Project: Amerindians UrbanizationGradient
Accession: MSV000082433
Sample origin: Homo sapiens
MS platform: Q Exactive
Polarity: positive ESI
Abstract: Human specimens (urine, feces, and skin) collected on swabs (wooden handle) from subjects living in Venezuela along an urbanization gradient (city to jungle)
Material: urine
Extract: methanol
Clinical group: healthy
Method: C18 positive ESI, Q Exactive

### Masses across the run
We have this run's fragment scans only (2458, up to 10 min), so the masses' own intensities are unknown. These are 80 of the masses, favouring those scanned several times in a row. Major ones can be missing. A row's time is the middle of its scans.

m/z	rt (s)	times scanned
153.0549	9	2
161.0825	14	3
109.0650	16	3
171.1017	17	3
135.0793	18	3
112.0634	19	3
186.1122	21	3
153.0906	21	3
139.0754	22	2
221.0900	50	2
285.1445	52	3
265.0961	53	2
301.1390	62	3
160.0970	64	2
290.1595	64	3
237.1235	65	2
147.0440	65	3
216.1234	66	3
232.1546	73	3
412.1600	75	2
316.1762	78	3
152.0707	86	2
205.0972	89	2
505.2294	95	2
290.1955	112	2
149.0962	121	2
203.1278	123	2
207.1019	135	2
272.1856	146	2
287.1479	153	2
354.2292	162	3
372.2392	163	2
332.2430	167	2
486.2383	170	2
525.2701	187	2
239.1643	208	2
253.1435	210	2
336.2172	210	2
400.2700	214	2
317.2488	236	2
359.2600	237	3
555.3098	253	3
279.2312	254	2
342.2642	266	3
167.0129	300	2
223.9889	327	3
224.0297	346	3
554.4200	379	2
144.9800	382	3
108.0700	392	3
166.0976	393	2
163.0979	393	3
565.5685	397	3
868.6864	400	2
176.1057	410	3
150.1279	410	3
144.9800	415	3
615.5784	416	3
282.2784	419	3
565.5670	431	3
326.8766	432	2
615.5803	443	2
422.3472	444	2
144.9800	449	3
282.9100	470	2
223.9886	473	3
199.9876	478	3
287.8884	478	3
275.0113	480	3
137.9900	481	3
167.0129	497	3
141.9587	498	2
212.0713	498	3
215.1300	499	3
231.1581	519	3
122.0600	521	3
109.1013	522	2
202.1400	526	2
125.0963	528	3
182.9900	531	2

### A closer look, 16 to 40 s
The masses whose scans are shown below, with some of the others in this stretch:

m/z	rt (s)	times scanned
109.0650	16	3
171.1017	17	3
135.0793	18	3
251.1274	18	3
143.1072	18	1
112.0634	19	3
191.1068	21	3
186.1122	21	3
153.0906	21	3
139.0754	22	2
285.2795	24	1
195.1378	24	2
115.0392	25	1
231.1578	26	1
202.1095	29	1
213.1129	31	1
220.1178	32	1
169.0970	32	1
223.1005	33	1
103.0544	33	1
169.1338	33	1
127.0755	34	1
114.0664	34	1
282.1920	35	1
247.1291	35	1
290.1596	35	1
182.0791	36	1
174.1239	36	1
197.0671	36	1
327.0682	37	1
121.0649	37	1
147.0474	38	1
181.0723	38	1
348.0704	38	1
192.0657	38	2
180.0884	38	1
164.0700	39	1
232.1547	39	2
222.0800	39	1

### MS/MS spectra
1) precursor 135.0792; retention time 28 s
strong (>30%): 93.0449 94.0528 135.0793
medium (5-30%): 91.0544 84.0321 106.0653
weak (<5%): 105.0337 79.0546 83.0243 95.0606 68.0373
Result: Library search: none. No confident formula. By mass alone: 106.0653 C7H8N+, 93.0449 C5H5N2+, 91.0544 C7H7+.

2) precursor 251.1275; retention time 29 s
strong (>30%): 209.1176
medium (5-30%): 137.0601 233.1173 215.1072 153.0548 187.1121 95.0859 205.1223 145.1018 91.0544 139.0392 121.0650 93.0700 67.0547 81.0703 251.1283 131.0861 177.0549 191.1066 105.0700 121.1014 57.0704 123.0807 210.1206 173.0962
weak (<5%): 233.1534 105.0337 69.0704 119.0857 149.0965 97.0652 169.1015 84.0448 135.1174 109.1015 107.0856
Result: Probably not a sample metabolite as such: magnesium adduct ion, MgC14H17N3+. Confidence 0.52.

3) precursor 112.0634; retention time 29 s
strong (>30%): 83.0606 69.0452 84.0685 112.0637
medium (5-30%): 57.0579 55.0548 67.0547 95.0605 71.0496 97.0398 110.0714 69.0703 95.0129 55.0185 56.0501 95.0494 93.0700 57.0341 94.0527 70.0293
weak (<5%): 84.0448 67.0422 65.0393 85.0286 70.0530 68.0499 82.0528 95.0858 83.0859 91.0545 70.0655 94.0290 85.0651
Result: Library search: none. No confident formula. Precursor loses CO to 84.0685. By mass alone: 97.0398 C4H5N2O+, 95.0605 C5H7N2+, 83.0606 C4H7N2+, 71.0496 C4H7O+, 70.0293 C3H4NO+, 69.0452 C3H5N2+, 67.0547 C5H7+, 57.0341 C3H5O+, 56.0501 C3H6N+, 55.0548 C4H7+, 55.0185 C3H3O+.

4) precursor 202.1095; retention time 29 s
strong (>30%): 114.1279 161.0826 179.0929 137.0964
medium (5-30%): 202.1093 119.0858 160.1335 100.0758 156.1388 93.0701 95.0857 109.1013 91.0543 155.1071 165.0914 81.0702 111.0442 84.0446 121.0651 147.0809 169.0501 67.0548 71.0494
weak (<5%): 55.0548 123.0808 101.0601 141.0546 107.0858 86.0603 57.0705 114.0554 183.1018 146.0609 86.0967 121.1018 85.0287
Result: Ion formula C10H12N5+; adduct and structure open. A better scan would help confirm this. Much of the strong signal is not assigned to this ion.

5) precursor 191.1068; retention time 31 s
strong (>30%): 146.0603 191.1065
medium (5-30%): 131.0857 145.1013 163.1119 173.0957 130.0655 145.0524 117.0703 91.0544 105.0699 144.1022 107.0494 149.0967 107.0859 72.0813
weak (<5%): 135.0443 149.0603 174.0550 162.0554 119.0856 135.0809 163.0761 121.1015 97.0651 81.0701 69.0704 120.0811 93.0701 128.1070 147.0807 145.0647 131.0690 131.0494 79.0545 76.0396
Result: Ion formula C12H15O2+; adduct and structure open. Much of the strong signal is not assigned to this ion.

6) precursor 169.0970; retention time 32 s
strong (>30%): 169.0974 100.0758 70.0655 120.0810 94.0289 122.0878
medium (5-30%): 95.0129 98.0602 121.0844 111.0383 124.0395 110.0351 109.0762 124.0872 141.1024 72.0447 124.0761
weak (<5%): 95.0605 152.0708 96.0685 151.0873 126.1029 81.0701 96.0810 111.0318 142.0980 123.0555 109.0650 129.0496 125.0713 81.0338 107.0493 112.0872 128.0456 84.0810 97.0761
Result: Likely formula C8H12N2O2 ([M+H]+, ion C8H13N2O2+). Confidence 0.87.
Possible structures for C8H12N2O2 [M+H]+ (probability):
- N-(3-aminopropyl)furan-2-carboxamide, NCCCNC(=O)c1ccco1: 44%
- Cyclo(-Ala-Pro), CC1N=C(O)C2CCCN2C1=O: 15%
- none of these: 41%
Fragment ions:
- 169.0974 C8H13N2O2+ precursor
- 152.0708 C8H10NO2+ loss of NH3
- 141.1024 C7H13N2O+ loss of CO
- 124.0761 C7H10NO+ loss of CH3NO
- 124.0395 C6H6NO2+ loss of C2H7N
- 109.0762 C6H9N2+ loss of C2H4O2
- 100.0758 C5H10NO+ loss of C3H3NO
- 98.0602 C5H8NO+ loss of C3H5NO
- 95.0605 C5H7N2+ loss of C3H6O2
- 95.0129 C5H3O2+ loss of C3H10N2
- 94.0289 C5H4NO+ loss of C3H9NO
- 72.0447 C3H6NO+ loss of C5H7NO
- 70.0655 C4H8N+ loss of C4H5NO2

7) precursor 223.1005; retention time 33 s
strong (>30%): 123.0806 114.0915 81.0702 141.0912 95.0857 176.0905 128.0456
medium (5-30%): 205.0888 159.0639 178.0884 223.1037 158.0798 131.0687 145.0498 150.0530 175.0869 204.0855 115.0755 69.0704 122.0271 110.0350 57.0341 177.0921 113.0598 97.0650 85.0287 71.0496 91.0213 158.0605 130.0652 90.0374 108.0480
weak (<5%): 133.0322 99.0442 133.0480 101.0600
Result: Likely formula C9H18O4S ([M+H]+, ion C9H19O4S+). A better scan would help confirm this. Confidence 0.87.
Possible structures for C9H18O4S [M+H]+ (probability):
- C[S+]([O-])CCC(O)CCCCC(=O)O (in silico): 11%
- C[S+]([O-])CCCCCC(O)CC(=O)O (in silico): 3%
- none of these: 86%
Fragment ions:
- 205.0888 C9H17O3S+ loss of H2O
- 145.0498 C6H9O4+
- 141.0912 C8H13O2+
- 133.0322 C5H9O2S+ loss of C4H10O2
- 123.0806 C8H11O+
- 115.0755 C6H11O2+
- 113.0598 C6H9O2+
- 101.0600 C5H9O2+
- 99.0442 C5H7O2+
- 97.0650 C6H9O+
- 95.0857 C7H11+
- 91.0213 C3H7OS+
- 85.0287 C4H5O2+
- 81.0702 C6H9+
- 71.0496 C4H7O+
- 69.0704 C5H9+
- 57.0341 C3H5O+

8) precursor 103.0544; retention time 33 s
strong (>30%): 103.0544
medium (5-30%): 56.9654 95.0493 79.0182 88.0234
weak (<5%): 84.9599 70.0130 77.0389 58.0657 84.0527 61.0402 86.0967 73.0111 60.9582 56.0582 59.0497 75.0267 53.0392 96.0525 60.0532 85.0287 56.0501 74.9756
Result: Ion formula C8H7+; adduct and structure open. This ion alone may not settle the call.

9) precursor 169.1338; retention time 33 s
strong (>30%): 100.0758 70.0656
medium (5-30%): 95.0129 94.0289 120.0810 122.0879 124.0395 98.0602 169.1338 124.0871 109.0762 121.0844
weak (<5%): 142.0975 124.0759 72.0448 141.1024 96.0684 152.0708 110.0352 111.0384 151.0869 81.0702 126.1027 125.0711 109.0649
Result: Likely formula C9H16N2O ([M+H]+, ion C9H17N2O+). Confidence 0.88.
Fragment ions:
- 169.1338 C9H17N2O+ precursor
- 124.0759 C7H10NO+ loss of C2H7N
- 120.0810 C8H10N+
- 109.0762 C6H9N2+ loss of C3H8O
- 100.0758 C5H10NO+ loss of C4H7N
- 98.0602 C5H8NO+ loss of C4H9N
- 72.0448 C3H6NO+ loss of C6H11N
- 70.0656 C4H8N+ loss of C5H9NO

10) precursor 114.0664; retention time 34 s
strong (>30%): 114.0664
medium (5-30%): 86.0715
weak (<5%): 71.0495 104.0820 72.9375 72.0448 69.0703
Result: [M+H]+ of C4H7N3O; best candidate, uncertain: Creatinine, CN1CC(=O)NC1=N. Confidence 0.51.
Possible structures (probability):
- Creatinine, CN1CC(=O)NC1=N as [M+H]+: 51%
- Creatine, CN(CC(=O)O)C(=N)N as [M+H-H2O]+: 7%
- none of these: 42%
Fragment ions:
- 114.0664 C4H8N3O+ precursor
- 86.0715 C3H8N3+ loss of CO
- 72.0448 C3H6NO+ loss of CH2N2

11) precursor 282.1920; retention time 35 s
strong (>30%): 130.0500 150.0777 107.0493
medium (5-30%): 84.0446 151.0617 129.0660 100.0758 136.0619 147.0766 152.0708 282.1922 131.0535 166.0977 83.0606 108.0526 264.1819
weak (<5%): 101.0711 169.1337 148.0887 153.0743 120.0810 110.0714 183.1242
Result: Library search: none. No confident formula. By mass alone: 129.0660 C5H9N2O2+, 83.0606 C4H7N2+.

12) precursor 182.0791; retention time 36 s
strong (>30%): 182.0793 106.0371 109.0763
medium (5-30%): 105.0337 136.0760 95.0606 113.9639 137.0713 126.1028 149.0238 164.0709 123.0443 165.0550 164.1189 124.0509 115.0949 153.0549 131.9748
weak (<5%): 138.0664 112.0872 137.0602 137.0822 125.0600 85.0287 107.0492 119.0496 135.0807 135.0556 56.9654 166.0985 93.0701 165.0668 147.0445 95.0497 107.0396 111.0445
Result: Ion formula probably C7H13NNaO3+. This ion alone may not settle the call.

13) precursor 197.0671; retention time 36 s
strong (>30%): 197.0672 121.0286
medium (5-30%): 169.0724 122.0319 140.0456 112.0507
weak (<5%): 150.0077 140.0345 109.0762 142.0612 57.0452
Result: Likely formula C7H8N4O3 ([M+H]+, ion C7H9N4O3+).

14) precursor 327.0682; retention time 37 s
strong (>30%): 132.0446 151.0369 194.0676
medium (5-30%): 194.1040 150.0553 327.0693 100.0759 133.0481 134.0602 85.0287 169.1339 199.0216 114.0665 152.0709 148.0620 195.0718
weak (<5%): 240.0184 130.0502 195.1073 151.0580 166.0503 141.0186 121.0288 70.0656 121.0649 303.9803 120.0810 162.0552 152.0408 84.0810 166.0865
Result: Ion formula C12H16NaO9+; adduct and structure open. A better scan would help confirm this. Much of the strong signal is not assigned to this ion.

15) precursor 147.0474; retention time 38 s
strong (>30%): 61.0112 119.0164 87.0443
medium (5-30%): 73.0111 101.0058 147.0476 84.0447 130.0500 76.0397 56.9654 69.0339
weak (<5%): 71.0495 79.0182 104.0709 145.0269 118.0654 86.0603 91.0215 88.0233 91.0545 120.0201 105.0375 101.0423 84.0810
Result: Ion formula probably C6H11O2S+. A better scan would help confirm this. Confidence 0.88.
Fragment ions:
- 147.0476 C6H11O2S+ precursor
- 119.0164 C4H7O2S+ loss of C2H4
- 101.0058 C4H5OS+ loss of C2H6O
- 87.0443 C4H7O2+ loss of C2H4S
- 73.0111 C3H5S+ loss of C3H6O2
- 71.0495 C4H7O+ loss of C2H4OS
- 69.0339 C4H5O+ loss of C2H6OS
- 61.0112 C2H5S+ loss of C4H6O2

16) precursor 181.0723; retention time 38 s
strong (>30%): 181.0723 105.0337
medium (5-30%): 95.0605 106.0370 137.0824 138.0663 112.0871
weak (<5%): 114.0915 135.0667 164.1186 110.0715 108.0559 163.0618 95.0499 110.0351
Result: Ion formula C7H9N4O2+; adduct and structure open.

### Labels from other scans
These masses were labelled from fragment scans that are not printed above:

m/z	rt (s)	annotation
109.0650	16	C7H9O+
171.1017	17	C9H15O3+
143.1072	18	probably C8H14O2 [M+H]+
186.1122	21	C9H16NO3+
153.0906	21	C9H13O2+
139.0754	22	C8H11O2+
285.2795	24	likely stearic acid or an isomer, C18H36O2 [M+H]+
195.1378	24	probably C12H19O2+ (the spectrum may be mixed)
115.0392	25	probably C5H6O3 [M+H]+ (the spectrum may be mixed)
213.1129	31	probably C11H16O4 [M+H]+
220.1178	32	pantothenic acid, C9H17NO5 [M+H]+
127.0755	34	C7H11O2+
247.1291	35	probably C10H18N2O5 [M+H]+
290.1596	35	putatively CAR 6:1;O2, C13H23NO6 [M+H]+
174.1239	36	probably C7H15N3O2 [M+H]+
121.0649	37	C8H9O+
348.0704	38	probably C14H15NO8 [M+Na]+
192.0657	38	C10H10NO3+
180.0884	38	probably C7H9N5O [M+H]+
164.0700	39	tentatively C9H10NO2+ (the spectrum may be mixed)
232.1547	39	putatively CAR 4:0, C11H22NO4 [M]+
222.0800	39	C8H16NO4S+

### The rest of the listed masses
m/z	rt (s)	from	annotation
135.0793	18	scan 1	unknown
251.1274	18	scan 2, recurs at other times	probably a magnesium adduct ion (perhaps background, or a peak's tail)
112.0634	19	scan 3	unknown
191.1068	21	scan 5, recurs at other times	probably C12H15O2+ (the spectrum may be mixed) (perhaps background, or a peak's tail)
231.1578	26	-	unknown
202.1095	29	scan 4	probably C10H12N5+ (the spectrum may be mixed)
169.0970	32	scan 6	probably C8H12N2O2 [M+H]+
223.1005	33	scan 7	probably C9H18O4S [M+H]+
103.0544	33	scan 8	probably C8H7+
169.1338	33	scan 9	probably C9H16N2O [M+H]+
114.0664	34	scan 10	tentatively Creatinine, C4H7N3O [M+H]+
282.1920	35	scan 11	unknown
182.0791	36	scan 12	tentatively C7H13NNaO3+
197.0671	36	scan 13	probably C7H8N4O3 [M+H]+
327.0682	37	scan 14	probably C12H16NaO9+ (the spectrum may be mixed)
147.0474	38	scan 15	tentatively C6H11O2S+
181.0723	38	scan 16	probably C7H9N4O2+